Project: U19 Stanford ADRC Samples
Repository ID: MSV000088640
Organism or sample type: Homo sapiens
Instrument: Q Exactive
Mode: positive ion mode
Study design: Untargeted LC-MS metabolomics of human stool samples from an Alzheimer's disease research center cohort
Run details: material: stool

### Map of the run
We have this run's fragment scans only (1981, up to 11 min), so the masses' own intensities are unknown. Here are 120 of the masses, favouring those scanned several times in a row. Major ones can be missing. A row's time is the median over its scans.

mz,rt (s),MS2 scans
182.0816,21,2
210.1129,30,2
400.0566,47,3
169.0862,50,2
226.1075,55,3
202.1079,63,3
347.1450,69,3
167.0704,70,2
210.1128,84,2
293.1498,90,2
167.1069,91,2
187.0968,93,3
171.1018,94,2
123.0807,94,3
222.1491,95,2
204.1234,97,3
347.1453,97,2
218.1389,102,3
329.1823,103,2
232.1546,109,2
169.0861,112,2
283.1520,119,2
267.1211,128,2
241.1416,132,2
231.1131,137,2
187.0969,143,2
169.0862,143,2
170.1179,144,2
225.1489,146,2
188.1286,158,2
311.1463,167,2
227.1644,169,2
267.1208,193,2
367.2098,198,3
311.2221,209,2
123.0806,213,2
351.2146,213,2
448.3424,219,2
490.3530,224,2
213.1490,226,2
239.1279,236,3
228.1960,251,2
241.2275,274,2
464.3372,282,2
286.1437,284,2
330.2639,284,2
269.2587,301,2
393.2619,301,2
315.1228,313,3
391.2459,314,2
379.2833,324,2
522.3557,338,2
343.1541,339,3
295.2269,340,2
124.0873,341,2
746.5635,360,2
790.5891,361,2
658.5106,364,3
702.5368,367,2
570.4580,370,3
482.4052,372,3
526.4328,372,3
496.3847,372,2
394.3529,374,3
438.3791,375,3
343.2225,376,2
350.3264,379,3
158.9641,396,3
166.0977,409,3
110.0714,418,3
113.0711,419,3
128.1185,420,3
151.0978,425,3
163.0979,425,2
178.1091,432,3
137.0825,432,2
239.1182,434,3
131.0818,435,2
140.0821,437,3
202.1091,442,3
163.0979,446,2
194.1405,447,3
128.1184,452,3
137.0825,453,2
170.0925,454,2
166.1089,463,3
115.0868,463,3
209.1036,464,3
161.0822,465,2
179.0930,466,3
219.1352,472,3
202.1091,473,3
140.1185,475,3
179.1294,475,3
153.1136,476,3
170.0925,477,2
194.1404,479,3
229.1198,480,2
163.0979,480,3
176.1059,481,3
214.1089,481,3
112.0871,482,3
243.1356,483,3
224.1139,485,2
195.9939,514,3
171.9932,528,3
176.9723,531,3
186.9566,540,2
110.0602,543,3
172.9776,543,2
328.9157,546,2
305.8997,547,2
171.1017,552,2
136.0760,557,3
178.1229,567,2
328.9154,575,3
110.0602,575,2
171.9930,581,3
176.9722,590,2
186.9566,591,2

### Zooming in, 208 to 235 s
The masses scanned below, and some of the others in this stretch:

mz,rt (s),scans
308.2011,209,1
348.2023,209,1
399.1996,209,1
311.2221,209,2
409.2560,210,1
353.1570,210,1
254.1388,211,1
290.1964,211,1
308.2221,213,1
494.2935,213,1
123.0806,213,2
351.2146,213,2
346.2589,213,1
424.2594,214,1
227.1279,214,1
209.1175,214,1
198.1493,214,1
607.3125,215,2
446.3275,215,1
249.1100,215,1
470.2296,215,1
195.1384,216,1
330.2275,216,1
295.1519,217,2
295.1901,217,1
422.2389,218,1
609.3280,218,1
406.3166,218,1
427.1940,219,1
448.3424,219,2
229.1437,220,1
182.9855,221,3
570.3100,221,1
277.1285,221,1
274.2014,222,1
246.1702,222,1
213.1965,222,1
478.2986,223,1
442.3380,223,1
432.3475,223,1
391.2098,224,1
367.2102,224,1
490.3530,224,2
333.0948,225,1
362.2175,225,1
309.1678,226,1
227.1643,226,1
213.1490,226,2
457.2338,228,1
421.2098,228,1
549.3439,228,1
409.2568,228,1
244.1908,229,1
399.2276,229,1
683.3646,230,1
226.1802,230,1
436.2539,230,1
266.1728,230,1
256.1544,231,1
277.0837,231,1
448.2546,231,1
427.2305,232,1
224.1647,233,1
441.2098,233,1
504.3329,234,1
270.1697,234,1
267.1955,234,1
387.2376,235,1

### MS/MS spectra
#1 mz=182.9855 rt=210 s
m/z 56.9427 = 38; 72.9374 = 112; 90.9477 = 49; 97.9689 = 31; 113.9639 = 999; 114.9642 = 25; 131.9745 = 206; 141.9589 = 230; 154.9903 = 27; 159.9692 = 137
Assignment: Likely inorganic or metal-containing ion. Confidence 0.80.

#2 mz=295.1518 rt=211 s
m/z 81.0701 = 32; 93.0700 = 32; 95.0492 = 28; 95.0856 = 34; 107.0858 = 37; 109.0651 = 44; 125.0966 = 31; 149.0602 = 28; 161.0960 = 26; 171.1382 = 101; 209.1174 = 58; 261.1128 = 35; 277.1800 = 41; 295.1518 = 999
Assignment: Likely formula C14H24O5 ([M+Na]+, ion C14H24NaO5+). Another ion of the same compound would help confirm this. Confidence 0.92.
Fragment ions:
- 81.0701 C6H9+
- 93.0700 C7H9+
- 95.0492 C6H7O+
- 95.0856 C7H11+
- 107.0858 C8H11+
- 109.0651 C7H9O+
- 125.0966 C8H13O+
- 149.0602 C9H9O2+
- 161.0960 C11H13O+
- 171.1382 C10H19O2+
- 209.1174 C12H17O3+
- 295.1518 C14H24NaO5+ (precursor)

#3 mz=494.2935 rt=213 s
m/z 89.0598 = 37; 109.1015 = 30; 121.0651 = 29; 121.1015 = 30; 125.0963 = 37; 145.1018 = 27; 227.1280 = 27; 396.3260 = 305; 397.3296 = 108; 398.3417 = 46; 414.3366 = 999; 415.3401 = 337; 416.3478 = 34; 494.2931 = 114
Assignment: Likely formula C27H43NO5S ([M+H]+, ion C27H44NO5S+). Confidence 0.78.
Fragment ions:
- 396.3260 C27H42NO+ loss of H2O4S
- 398.3417 C27H44NO+ loss of O4S
- 414.3366 C27H44NO2+ loss of SO3
- 494.2931 C27H44NO5S+ (precursor)

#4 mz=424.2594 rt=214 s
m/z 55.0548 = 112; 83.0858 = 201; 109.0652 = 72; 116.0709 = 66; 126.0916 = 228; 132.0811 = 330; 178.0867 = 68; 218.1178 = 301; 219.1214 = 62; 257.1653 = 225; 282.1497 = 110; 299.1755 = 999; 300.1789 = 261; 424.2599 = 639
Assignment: Best ion formula, uncertain: C25H34N3O3+. Confidence 0.51.
Fragment ions:
- 55.0548 C4H7+
- 83.0858 C6H11+
- 109.0652 C7H9O+
- 116.0709 C5H10NO2+
- 126.0916 C7H12NO+
- 132.0811 C9H10N+
- 178.0867 C10H12NO2+
- 218.1178 C13H16NO2+
- 257.1653 C16H21N2O+
- 282.1497 C18H20NO2+
- 299.1755 C18H23N2O2+
- 424.2599 C25H34N3O3+ (precursor)

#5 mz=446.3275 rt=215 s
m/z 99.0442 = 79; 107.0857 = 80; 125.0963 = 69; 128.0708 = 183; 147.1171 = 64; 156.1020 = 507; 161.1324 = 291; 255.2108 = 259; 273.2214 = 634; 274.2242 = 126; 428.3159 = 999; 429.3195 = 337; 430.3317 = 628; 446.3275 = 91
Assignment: The ion is C27H44NO4+. Confidence 1.00. Likely class: Steroids and steroid derivatives.
Fragment ions:
- 99.0442 C5H7O2+
- 107.0857 C8H11+
- 125.0963 C8H13O+
- 128.0708 C6H10NO2+
- 147.1171 C11H15+
- 156.1020 C8H14NO2+
- 161.1324 C12H17+
- 255.2108 C19H27+
- 273.2214 C19H29O+
- 428.3159 C27H42NO3+ loss of H2O
- 446.3275 C27H44NO4+ (precursor)

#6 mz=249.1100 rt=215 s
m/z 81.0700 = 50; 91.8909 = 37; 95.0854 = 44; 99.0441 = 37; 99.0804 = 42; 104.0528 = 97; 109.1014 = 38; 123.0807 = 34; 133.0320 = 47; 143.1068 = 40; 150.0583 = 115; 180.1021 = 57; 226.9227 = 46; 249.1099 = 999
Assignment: Likely formula C12H18O4 ([M+Na]+, ion C12H18NaO4+). This scan alone may not settle the call. Confidence 0.75.
Fragment ions:
- 81.0700 C6H9+
- 95.0854 C7H11+
- 99.0441 C5H7O2+
- 99.0804 C6H11O+
- 109.1014 C8H13+
- 123.0807 C8H11O+
- 143.1068 C8H15O2+
- 249.1099 C12H18NaO4+ (precursor)

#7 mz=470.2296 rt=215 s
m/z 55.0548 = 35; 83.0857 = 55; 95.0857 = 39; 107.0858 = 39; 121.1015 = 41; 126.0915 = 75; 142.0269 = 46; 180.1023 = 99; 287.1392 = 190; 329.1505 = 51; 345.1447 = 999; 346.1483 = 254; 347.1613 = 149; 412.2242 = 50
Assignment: Best ion formula, uncertain: C25H32N3O6+. Confidence 0.67.
Fragment ions:
- 83.0857 C6H11+
- 121.1015 C9H13+
- 126.0915 C7H12NO+
- 180.1023 C10H14NO2+
- 287.1392 C16H19N2O3+
- 329.1505 C18H21N2O4+
- 345.1447 C18H21N2O5+
- 347.1613 C18H23N2O5+
- 412.2242 C23H30N3O4+ loss of C2H2O2

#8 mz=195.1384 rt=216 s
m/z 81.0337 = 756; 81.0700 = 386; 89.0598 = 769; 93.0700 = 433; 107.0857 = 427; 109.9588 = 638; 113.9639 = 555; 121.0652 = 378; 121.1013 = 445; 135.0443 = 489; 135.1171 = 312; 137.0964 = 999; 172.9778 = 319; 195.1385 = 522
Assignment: Likely formula C12H18O2 ([M+H]+, ion C12H19O2+). Confidence 0.84.
Fragment ions:
- 81.0337 C5H5O+
- 81.0700 C6H9+
- 93.0700 C7H9+
- 107.0857 C8H11+ loss of C4H8O2
- 121.0652 C8H9O+ loss of C4H10O
- 121.1013 C9H13+ loss of C3H6O2
- 135.1171 C10H15+ loss of C2H4O2
- 137.0964 C9H13O+ loss of C3H6O
- 195.1385 C12H19O2+ (precursor)

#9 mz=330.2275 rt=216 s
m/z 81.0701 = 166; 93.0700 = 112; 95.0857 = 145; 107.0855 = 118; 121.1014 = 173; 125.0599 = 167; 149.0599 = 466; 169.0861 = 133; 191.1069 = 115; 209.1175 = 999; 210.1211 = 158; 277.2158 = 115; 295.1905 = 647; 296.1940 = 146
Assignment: Best ion formula, uncertain: C17H32NO5+. Confidence 0.60.
Structure candidates for C17H28O5 [M+NH4]+, most likely first:
- CC(=O)OC1C(C(C)(C)O)CCC2(C)OC2CCC2(C)OC12: 20%
- CC(=O)OC1C(C(C)C)CCC2(C)OC2CC(O)C2(C)OC12: 5%
- Dihydrobotrydial, CC(=O)OC1CC(C)C2C(O)OCC3(C)CC(C)(C)C1C23O: 4%
- none of these: 71%
Fragment ions:
- 81.0701 C6H9+
- 93.0700 C7H9+
- 95.0857 C7H11+
- 107.0855 C8H11+
- 121.1014 C9H13+
- 125.0599 C7H9O2+
- 149.0599 C9H9O2+
- 169.0861 C9H13O3+
- 295.1905 C17H27O4+ loss of H2O + NH3

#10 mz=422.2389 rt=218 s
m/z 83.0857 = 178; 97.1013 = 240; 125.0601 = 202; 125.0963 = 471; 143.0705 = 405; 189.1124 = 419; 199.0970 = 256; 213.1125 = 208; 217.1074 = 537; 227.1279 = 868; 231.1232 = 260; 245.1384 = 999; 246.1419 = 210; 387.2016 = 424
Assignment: Best ion formula, uncertain: C19H36NO9+.
Fragment ions:
- 83.0857 C6H11+
- 97.1013 C7H13+
- 125.0601 C7H9O2+
- 125.0963 C8H13O+
- 143.0705 C7H11O3+
- 189.1124 C9H17O4+
- 199.0970 C10H15O4+
- 213.1125 C11H17O4+
- 217.1074 C10H17O5+
- 227.1279 C12H19O4+
- 231.1232 C11H19O5+
- 245.1384 C12H21O5+
- 387.2016 C19H31O8+ loss of H2O + NH3

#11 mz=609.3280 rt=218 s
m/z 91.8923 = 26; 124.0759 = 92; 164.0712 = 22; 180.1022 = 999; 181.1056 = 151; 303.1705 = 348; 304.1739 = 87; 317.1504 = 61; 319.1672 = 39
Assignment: Best ion formula, uncertain: C33H45N4O7+. Confidence 0.87. Likely class: Tetrapyrroles and derivatives.
Fragment ions:
- 124.0759 C7H10NO+
- 180.1022 C10H14NO2+
- 303.1705 C17H23N2O3+
- 317.1504 C17H21N2O4+

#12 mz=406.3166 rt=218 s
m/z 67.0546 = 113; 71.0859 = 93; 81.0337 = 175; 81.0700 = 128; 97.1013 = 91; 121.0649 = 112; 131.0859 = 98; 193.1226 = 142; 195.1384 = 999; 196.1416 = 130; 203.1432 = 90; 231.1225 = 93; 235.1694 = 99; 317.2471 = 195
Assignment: Likely formula C21H40O6 ([M+NH4]+, ion C21H44NO6+). Confidence 0.90.
Fragment ions:
- 67.0546 C5H7+
- 71.0859 C5H11+
- 81.0337 C5H5O+
- 81.0700 C6H9+
- 97.1013 C7H13+
- 121.0649 C8H9O+
- 131.0859 C10H11+
- 193.1226 C12H17O2+
- 195.1384 C12H19O2+
- 203.1432 C14H19O+
- 317.2471 C21H33O2+

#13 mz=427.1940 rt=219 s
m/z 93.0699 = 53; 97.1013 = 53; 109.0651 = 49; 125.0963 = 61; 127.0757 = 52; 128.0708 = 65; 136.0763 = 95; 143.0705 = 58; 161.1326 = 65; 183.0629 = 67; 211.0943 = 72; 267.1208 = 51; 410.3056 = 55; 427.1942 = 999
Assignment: Likely formula C19H32O9 ([M+Na]+, ion C19H32NaO9+). This scan alone may not settle the call. Confidence 0.76.
Fragment ions:
- 93.0699 C7H9+
- 97.1013 C7H13+
- 109.0651 C7H9O+
- 125.0963 C8H13O+
- 127.0757 C7H11O2+
- 143.0705 C7H11O3+
- 161.1326 C12H17+
- 183.0629 C7H12NaO4+
- 211.0943 C9H16NaO4+
- 267.1208 C12H20NaO5+
- 427.1942 C19H32NaO9+ (precursor)

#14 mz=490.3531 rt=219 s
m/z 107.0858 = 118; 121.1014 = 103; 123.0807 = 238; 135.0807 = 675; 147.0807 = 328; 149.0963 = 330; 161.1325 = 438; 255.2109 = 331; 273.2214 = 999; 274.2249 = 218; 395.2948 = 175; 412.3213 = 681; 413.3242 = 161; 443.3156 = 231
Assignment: The ion is C29H48NO5+. Confidence 0.97. Likely class: Steroids and steroid derivatives.
Fragment ions:
- 107.0858 C8H11+
- 121.1014 C9H13+
- 123.0807 C8H11O+
- 135.0807 C9H11O+
- 147.0807 C10H11O+
- 149.0963 C10H13O+
- 161.1325 C12H17+
- 255.2109 C19H27+
- 273.2214 C19H29O+
- 395.2948 C27H39O2+
- 412.3213 C27H42NO2+ loss of C2H6O3
- 443.3156 C28H43O4+ loss of CH5NO

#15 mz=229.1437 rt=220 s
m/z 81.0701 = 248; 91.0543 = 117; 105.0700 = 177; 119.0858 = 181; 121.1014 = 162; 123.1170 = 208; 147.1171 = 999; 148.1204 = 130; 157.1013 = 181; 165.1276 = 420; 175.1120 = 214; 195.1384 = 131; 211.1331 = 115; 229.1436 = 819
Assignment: Level 3: C12H20O4 | [M+H]+ | FA 12:2;O2 or isomer. The places of the oxygens and of any double bond are not determined. (fatty acid).
Fragment ions:
- 81.0701 C6H9+
- 91.0543 C7H7+
- 105.0700 C8H9+
- 119.0858 C9H11+
- 121.1014 C9H13+
- 123.1170 C9H15+
- 147.1171 C11H15+
- 157.1013 C12H13+
- 165.1276 C11H17O+ loss of CH2O2 + H2O
- 175.1120 C12H15O+ loss of 3 H2O
- 229.1436 C12H21O4+ (precursor)

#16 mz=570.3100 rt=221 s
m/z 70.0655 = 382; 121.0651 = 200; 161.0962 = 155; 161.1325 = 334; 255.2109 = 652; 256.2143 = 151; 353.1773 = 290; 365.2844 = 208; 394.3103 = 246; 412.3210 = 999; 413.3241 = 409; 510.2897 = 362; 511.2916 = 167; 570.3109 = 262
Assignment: Likely formula C29H47NO8S ([M+H]+, ion C29H48NO8S+). Confidence 0.93. Likely class: Steroids and steroid derivatives.
Fragment ions:
- 70.0655 C4H8N+
- 121.0651 C8H9O+
- 161.0962 C11H13O+
- 161.1325 C12H17+
- 255.2109 C19H27+
- 353.1773 C19H29O4S+
- 365.2844 C26H37O+
- 394.3103 C27H40NO+
- 412.3210 C27H42NO2+
- 510.2897 C27H44NO6S+ loss of C2H4O2
- 570.3109 C29H48NO8S+ (precursor)

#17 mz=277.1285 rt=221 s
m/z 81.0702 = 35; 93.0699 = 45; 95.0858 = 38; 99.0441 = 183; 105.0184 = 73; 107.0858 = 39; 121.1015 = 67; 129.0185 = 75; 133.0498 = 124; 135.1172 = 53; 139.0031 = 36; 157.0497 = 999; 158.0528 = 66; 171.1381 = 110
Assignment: Likely Triethyl citrate, CCOC(=O)CC(O)(CC(=O)OCC)C(=O)OCC or a close isomer (C12H20O7, [M+H]+). Confidence 0.73.
Structure candidates for C12H20O7 [M+H]+, most likely first:
- Triethyl citrate, CCOC(=O)CC(O)(CC(=O)OCC)C(=O)OCC: 36%
- none of these: 64%
Fragment ions:
- 93.0699 C7H9+
- 99.0441 C5H7O2+
- 105.0184 C3H5O4+
- 121.1015 C9H13+
- 129.0185 C5H5O4+
- 133.0498 C5H9O4+
- 135.1172 C10H15+
- 157.0497 C7H9O4+
- 171.1381 C10H19O2+

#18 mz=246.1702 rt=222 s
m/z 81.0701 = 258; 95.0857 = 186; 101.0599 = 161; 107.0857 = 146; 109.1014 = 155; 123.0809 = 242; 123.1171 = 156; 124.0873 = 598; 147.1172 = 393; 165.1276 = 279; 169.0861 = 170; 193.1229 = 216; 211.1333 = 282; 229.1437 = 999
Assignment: Appears at about the same time as scan 15, and together they fit one molecule, C12H20O4, as [M+H]+ there and [M+NH4]+ here. The ion is then C12H24NO4+.
Fragment ions:
- 81.0701 C6H9+
- 95.0857 C7H11+
- 101.0599 C5H9O2+
- 107.0857 C8H11+
- 109.1014 C8H13+
- 123.0809 C8H11O+
- 123.1171 C9H15+
- 147.1172 C11H15+
- 165.1276 C11H17O+
- 169.0861 C9H13O3+
- 193.1229 C12H17O2+ loss of 2 H2O + NH3
- 211.1333 C12H19O3+ loss of H2O + NH3
- 229.1437 C12H21O4+ loss of NH3

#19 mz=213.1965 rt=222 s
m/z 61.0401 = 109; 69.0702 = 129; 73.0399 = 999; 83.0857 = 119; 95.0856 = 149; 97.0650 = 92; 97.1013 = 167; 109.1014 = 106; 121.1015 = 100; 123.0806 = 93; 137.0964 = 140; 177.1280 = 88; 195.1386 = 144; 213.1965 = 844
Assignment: Likely formula C12H24N2O ([M+H]+, ion C12H25N2O+). Confidence 0.83.
Fragment ions:
- 69.0702 C5H9+
- 73.0399 C2H5N2O+
- 83.0857 C6H11+
- 95.0856 C7H11+
- 97.0650 C6H9O+
- 97.1013 C7H13+
- 109.1014 C8H13+
- 121.1015 C9H13+
- 213.1965 C12H25N2O+ (precursor)

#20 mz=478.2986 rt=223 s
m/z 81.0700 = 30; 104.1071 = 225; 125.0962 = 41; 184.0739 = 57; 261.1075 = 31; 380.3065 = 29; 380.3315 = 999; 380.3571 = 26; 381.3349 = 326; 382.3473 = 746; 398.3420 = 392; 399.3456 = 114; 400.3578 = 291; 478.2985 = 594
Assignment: Best ion formula, uncertain: C27H44NO4S+. Confidence 0.63. Likely class: Steroids and steroid derivatives.
Fragment ions:
- 104.1071 C5H14NO+
- 125.0962 C8H13O+
- 380.3315 C27H42N+ loss of H2O4S
- 382.3473 C27H44N+ loss of O4S
- 398.3420 C27H44NO+ loss of SO3
- 478.2985 C27H44NO4S+ (precursor)

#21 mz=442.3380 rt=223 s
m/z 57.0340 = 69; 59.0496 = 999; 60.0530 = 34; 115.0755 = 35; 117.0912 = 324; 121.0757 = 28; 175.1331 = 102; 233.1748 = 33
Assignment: [M+NH4]+ of C21H44O8, probably PPG (7), CC(O)COC(C)COC(C)COC(C)COC(C)COC(C)COC(C)CO. Confidence 0.85. Likely class: Organooxygen compounds.
Structure candidates for C21H44O8 [M+NH4]+, most likely first:
- PPG (7), CC(O)COC(C)COC(C)COC(C)COC(C)COC(C)COC(C)CO: 85%
- CC(O)COCC(C)OCC(C)OCC(C)OCC(C)OCC(C)OCC(C)O: 3%
- none of these: 12%
Fragment ions:
- 57.0340 C3H5O+
- 59.0496 C3H7O+
- 117.0912 C6H13O2+
- 175.1331 C9H19O3+

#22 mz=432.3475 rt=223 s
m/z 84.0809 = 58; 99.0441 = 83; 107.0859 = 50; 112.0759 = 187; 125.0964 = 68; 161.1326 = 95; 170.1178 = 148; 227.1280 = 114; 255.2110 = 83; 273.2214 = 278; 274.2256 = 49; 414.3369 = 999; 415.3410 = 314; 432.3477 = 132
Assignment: [M+H]+ of C27H45NO3; a weak lead is CC1CNC2C(C)C3C(CC4C5CCC6CC(O)CCC6(C)C5CCC43C)OC2(O)C1 or something close to it. Confidence 0.50. Likely class: Steroids and steroid derivatives.
Structure candidates for C27H45NO3 [M+H]+, most likely first:
- CC1CNC2C(C)C3C(CC4C5CCC6CC(O)CCC6(C)C5CCC43C)OC2(O)C1: 35%
- CC1CNC2(CC1O)OC1CC3C4CCC5CC(O)CCC5(C)C4CCC3(C)C1C2C: 6%
- Peimine, CC1CCC2N(C1)CC1C3CC4C(CC(O)C5CC(O)CCC54C)C3CCC1C2(C)O: 3%
- none of these: 56%
Fragment ions:
- 84.0809 C5H10N+
- 99.0441 C5H7O2+
- 107.0859 C8H11+
- 112.0759 C6H10NO+
- 125.0964 C8H13O+
- 161.1326 C12H17+
- 170.1178 C9H16NO2+
- 255.2110 C19H27+
- 273.2214 C19H29O+
- 414.3369 C27H44NO2+ loss of H2O
- 432.3477 C27H46NO3+ (precursor)

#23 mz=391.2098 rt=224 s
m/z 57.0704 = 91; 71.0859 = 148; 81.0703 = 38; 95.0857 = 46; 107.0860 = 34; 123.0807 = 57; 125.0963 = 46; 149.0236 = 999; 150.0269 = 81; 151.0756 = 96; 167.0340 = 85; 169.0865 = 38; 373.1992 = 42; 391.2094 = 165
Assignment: Best ion formula, uncertain: C20H32NaO6+. Confidence 0.67.
Fragment ions:
- 57.0704 C4H9+
- 71.0859 C5H11+
- 95.0857 C7H11+
- 123.0807 C8H11O+
- 125.0963 C8H13O+
- 149.0236 C8H5O3+
- 151.0756 C9H11O2+
- 167.0340 C8H7O4+
- 373.1992 C20H30NaO5+ loss of H2O
- 391.2094 C20H32NaO6+ (precursor)

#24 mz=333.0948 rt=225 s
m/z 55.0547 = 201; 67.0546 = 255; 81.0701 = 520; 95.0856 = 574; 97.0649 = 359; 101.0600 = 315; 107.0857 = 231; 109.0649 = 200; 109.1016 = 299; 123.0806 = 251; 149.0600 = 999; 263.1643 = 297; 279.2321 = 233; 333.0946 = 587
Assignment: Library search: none. Candidate ion formulas, none certain: C10H22O10P+ 0.66; C15H18NaO7+ 0.22. Top candidate: [M+H]+ of C10H21O10P. Under C10H22O10P+: fragment formulas: 149.0600 C9H9O2+, 123.0806 C8H11O+, 109.1016 C8H13+, 109.0649 C7H9O+, 107.0857 C8H11+, 101.0600 C5H9O2+, 97.0649 C6H9O+, 95.0856 C7H11+, 81.0701 C6H9+, 67.0546 C5H7+, 55.0547 C4H7+.

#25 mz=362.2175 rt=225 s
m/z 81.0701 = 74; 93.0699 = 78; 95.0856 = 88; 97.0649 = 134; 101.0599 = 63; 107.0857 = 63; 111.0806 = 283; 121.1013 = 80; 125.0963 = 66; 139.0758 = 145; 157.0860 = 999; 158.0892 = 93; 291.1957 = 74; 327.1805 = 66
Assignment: Likely formula C17H28O7 ([M+NH4]+, ion C17H32NO7+). Confidence 0.94.
Structure candidates for C17H28O7 [M+NH4]+, most likely first:
- Monic acid A, CC(=CC(=O)O)CC1OCC(CC2OC2C(C)C(C)O)C(O)C1O: 28%
- none of these: 72%
Fragment ions:
- 81.0701 C6H9+
- 93.0699 C7H9+
- 95.0856 C7H11+
- 97.0649 C6H9O+
- 101.0599 C5H9O2+
- 107.0857 C8H11+
- 111.0806 C7H11O+
- 121.1013 C9H13+
- 125.0963 C8H13O+
- 139.0758 C8H11O2+
- 157.0860 C8H13O3+
- 327.1805 C17H27O6+ loss of H2O + NH3

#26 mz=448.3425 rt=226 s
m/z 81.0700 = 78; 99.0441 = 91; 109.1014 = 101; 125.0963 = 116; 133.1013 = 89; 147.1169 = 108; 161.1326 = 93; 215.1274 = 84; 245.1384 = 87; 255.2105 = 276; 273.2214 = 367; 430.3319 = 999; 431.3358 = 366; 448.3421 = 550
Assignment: The ion is C27H46NO4+. Confidence 0.98.
Fragment ions:
- 81.0700 C6H9+
- 99.0441 C5H7O2+
- 109.1014 C8H13+
- 125.0963 C8H13O+
- 133.1013 C10H13+
- 147.1169 C11H15+
- 161.1326 C12H17+
- 215.1274 C11H19O4+
- 255.2105 C19H27+
- 273.2214 C19H29O+
- 430.3319 C27H44NO3+ loss of H2O
- 448.3421 C27H46NO4+ (precursor)

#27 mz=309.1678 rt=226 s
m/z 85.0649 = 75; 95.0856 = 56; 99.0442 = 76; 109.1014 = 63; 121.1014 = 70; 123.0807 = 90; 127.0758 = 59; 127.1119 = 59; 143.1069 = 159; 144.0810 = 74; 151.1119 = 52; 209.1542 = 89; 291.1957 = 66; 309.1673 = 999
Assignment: Likely formula C15H26O5 ([M+Na]+, ion C15H26NaO5+). Confidence 0.80.
Fragment ions:
- 85.0649 C5H9O+
- 95.0856 C7H11+
- 99.0442 C5H7O2+
- 109.1014 C8H13+
- 121.1014 C9H13+
- 123.0807 C8H11O+
- 127.0758 C7H11O2+
- 127.1119 C8H15O+
- 143.1069 C8H15O2+
- 151.1119 C10H15O+
- 209.1542 C13H21O2+
- 309.1673 C15H26NaO5+ (precursor)

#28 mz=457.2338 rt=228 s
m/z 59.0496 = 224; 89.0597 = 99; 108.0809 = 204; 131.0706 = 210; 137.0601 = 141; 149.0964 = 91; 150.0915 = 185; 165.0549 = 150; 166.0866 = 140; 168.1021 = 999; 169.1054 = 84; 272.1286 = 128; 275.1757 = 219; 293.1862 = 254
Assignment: Best ion formula, uncertain: C25H33N2O6+. This scan alone may not settle the call. Confidence 0.81.
Fragment ions:
- 59.0496 C3H7O+
- 108.0809 C7H10N+
- 131.0706 C6H11O3+
- 137.0601 C8H9O2+
- 149.0964 C10H13O+
- 150.0915 C9H12NO+
- 165.0549 C9H9O3+
- 166.0866 C9H12NO2+
- 168.1021 C9H14NO2+
- 272.1286 C16H18NO3+
- 275.1757 C16H23N2O2+
- 293.1862 C16H25N2O3+

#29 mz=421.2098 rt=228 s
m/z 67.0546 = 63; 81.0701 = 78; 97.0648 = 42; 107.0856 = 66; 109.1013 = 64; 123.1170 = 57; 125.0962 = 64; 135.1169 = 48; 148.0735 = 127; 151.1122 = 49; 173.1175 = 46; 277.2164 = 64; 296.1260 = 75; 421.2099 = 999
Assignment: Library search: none. Formula: undetermined. Small ions: 173.1175 C9H17O3+, 151.1122 C10H15O+, 135.1169 C10H15+, 125.0962 C8H13O+, 123.1170 C9H15+, 109.1013 C8H13+, 107.0856 C8H11+, 81.0701 C6H9+, 67.0546 C5H7+.

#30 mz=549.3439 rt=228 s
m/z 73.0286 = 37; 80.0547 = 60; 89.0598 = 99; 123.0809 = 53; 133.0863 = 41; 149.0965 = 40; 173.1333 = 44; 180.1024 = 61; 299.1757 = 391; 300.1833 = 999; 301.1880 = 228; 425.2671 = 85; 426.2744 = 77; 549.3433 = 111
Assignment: Likely formula C32H44N4O4 ([M+H]+, ion C32H45N4O4+). This scan alone may not settle the call. Confidence 0.75.
Fragment ions:
- 123.0809 C8H11O+
- 149.0965 C10H13O+
- 173.1333 C13H17+
- 180.1024 C10H14NO2+
- 299.1757 C18H23N2O2+
- 300.1833 C18H24N2O2+•
- 426.2744 C25H36N3O3+
- 549.3433 C32H45N4O4+ (precursor)

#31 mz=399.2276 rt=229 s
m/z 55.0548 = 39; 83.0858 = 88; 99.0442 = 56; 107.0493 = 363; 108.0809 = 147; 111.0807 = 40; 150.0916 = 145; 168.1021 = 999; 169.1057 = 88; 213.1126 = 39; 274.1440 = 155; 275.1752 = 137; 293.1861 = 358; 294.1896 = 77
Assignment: Likely formula C23H30N2O4 ([M+H]+, ion C23H31N2O4+). Confidence 0.83.
Fragment ions:
- 83.0858 C6H11+
- 99.0442 C5H7O2+
- 107.0493 C7H7O+
- 108.0809 C7H10N+
- 111.0807 C7H11O+
- 150.0916 C9H12NO+
- 168.1021 C9H14NO2+
- 274.1440 C16H20NO3+
- 275.1752 C16H23N2O2+
- 293.1861 C16H25N2O3+

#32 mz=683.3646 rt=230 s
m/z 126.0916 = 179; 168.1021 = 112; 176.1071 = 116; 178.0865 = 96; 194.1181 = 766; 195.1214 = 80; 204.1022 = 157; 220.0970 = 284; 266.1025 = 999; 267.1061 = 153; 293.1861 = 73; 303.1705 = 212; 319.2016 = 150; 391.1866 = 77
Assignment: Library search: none. Formula: undetermined. Small ions: 126.0916 C7H12NO+.

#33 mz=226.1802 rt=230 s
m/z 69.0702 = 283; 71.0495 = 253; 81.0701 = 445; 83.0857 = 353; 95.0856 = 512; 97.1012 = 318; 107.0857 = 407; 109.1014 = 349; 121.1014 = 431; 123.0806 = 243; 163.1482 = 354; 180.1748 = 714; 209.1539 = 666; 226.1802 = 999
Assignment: The ion is C13H24NO2+. Confidence 1.00.
Fragment ions:
- 69.0702 C5H9+
- 71.0495 C4H7O+
- 81.0701 C6H9+
- 83.0857 C6H11+
- 95.0856 C7H11+
- 97.1012 C7H13+
- 107.0857 C8H11+
- 109.1014 C8H13+
- 121.1014 C9H13+
- 123.0806 C8H11O+
- 163.1482 C12H19+ loss of CH5NO2
- 180.1748 C12H22N+ loss of CH2O2
- 209.1539 C13H21O2+ loss of NH3
- 226.1802 C13H24NO2+ (precursor)

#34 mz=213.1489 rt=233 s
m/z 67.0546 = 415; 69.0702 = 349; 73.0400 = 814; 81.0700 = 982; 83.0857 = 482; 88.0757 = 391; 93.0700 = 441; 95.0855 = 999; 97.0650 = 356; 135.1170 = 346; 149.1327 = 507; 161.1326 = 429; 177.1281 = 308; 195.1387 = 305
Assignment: The ion is C12H21O3+. Confidence 1.00.
Fragment ions:
- 67.0546 C5H7+
- 69.0702 C5H9+
- 81.0700 C6H9+
- 83.0857 C6H11+
- 93.0700 C7H9+
- 95.0855 C7H11+
- 97.0650 C6H9O+
- 135.1170 C10H15+ loss of C2H6O3
- 149.1327 C11H17+ loss of CH2O2 + H2O
- 177.1281 C12H17O+ loss of 2 H2O
- 195.1387 C12H19O2+ loss of H2O

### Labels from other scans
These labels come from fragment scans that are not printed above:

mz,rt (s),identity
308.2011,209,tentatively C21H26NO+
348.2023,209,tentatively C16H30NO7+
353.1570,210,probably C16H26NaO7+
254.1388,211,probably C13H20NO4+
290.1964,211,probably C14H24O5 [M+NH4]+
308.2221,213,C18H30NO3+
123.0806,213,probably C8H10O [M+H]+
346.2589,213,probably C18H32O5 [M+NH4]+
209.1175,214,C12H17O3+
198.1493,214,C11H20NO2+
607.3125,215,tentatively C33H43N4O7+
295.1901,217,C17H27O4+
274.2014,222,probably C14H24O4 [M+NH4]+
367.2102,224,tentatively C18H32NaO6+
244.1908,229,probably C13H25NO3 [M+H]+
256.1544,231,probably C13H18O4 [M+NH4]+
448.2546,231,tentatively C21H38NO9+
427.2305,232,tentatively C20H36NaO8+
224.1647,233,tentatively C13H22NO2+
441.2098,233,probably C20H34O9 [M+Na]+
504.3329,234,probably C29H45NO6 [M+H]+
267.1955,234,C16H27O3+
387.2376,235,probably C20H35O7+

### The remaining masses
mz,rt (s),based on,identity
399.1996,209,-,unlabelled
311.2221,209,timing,probably [M+H-H2O]+ of the molecule that gives 346.2589 (C18H32O5)
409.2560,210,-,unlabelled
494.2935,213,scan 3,probably C27H43NO5S [M+H]+
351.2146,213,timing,probably [M+Na]+ of the molecule that gives 346.2589 (C18H32O5)
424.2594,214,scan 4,tentatively C25H34N3O3+
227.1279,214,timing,probably [M+H]+ of the molecule that gives 249.1100 (C12H18O4)
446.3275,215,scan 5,C27H44NO4+
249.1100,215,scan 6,probably C12H18O4 [M+Na]+
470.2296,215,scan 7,tentatively C25H32N3O6+
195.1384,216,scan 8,probably C12H18O2 [M+H]+
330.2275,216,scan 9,tentatively C17H32NO5+
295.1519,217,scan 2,probably C14H24O5 [M+Na]+
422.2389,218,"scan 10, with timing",probably [M+NH4]+ of the molecule that gives 427.1940 (C19H32O9)
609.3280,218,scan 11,tentatively C33H45N4O7+
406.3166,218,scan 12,probably C21H40O6 [M+NH4]+
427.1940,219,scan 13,probably C19H32O9 [M+Na]+
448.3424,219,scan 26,C27H46NO4+
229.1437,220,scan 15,"tentatively FA 12:2;O2 or an isomer, C12H20O4 [M+H]+"
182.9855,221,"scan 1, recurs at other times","probably an inorganic or metal-containing ion (perhaps background, or a peak's tail)"
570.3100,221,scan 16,probably C29H47NO8S [M+H]+
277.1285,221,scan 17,"likely Triethyl citrate or an isomer, C12H20O7 [M+H]+, usually a lab contaminant"
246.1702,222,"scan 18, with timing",probably [M+NH4]+ of the molecule that gives 229.1437 (tentatively FA 12:2;O2 or an isomer)
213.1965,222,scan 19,probably C12H24N2O [M+H]+
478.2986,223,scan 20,tentatively C27H44NO4S+
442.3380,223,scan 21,"likely PPG (7), C21H44O8 [M+NH4]+, usually a lab contaminant"
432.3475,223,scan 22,"tentatively CC1CNC2C(C)C3C(CC4C5CCC6CC(O)CCC6(C)C5CCC43C)OC2(O)C1 or an isomer, C27H45NO3 [M+H]+"
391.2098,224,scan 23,tentatively C20H32NaO6+
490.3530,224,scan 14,C29H48NO5+
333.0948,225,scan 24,unlabelled
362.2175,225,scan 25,probably C17H28O7 [M+NH4]+
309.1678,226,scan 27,probably C15H26O5 [M+Na]+
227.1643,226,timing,probably [M+H-NH3]+ of the molecule that gives 244.1908 (C13H25NO3)
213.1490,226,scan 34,C12H21O3+
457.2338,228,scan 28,tentatively C25H33N2O6+
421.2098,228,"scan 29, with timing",probably [M+Na]+ of the molecule that gives 399.2276 (C23H30N2O4)
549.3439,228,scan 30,probably C32H44N4O4 [M+H]+
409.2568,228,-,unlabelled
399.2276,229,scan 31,probably C23H30N2O4 [M+H]+
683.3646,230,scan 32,unlabelled
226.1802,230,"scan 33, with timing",probably [M+H-H2O]+ of the molecule that gives 244.1908 (C13H25NO3)
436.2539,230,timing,probably [M+NH4]+ of the molecule that gives 441.2098 (C20H34O9)
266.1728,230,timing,probably [M+Na]+ of the molecule that gives 244.1908 (C13H25NO3)
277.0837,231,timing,probably [M+K]+ of the molecule that gives 256.1544 (C13H18O4)
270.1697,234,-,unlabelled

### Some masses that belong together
- At 213 s, 3 masses probably come from one molecule, C18H32O5: 346.2589 [M+NH4]+, 351.2146 [M+Na]+ and 311.2221 [M+H-H2O]+.
- At 215 s, 2 masses probably come from one molecule, C12H18O4: 249.1100 [M+Na]+ and 227.1279 [M+H]+.
- At 219 s, 2 masses probably come from one molecule, C19H32O9: 427.1940 [M+Na]+ and 422.2389 [M+NH4]+.
- At 220 s, 2 masses probably come from one molecule, tentatively FA 12:2;O2 or an isomer (C12H20O4): 229.1437 [M+H]+ and 246.1702 [M+NH4]+.
- At 229 s, 4 masses probably come from one molecule, C13H25NO3: 244.1908 [M+H]+, 266.1728 [M+Na]+, 226.1802 [M+H-H2O]+ and 227.1643 [M+H-NH3]+.
- At 229 s, 2 masses probably come from one molecule, C23H30N2O4: 399.2276 [M+H]+ and 421.2098 [M+Na]+.
- At 231 s, 2 masses probably come from one molecule, C13H18O4: 256.1544 [M+NH4]+ and 277.0837 [M+K]+.
- At 233 s, 2 masses probably come from one molecule, C20H34O9: 441.2098 [M+Na]+ and 436.2539 [M+NH4]+.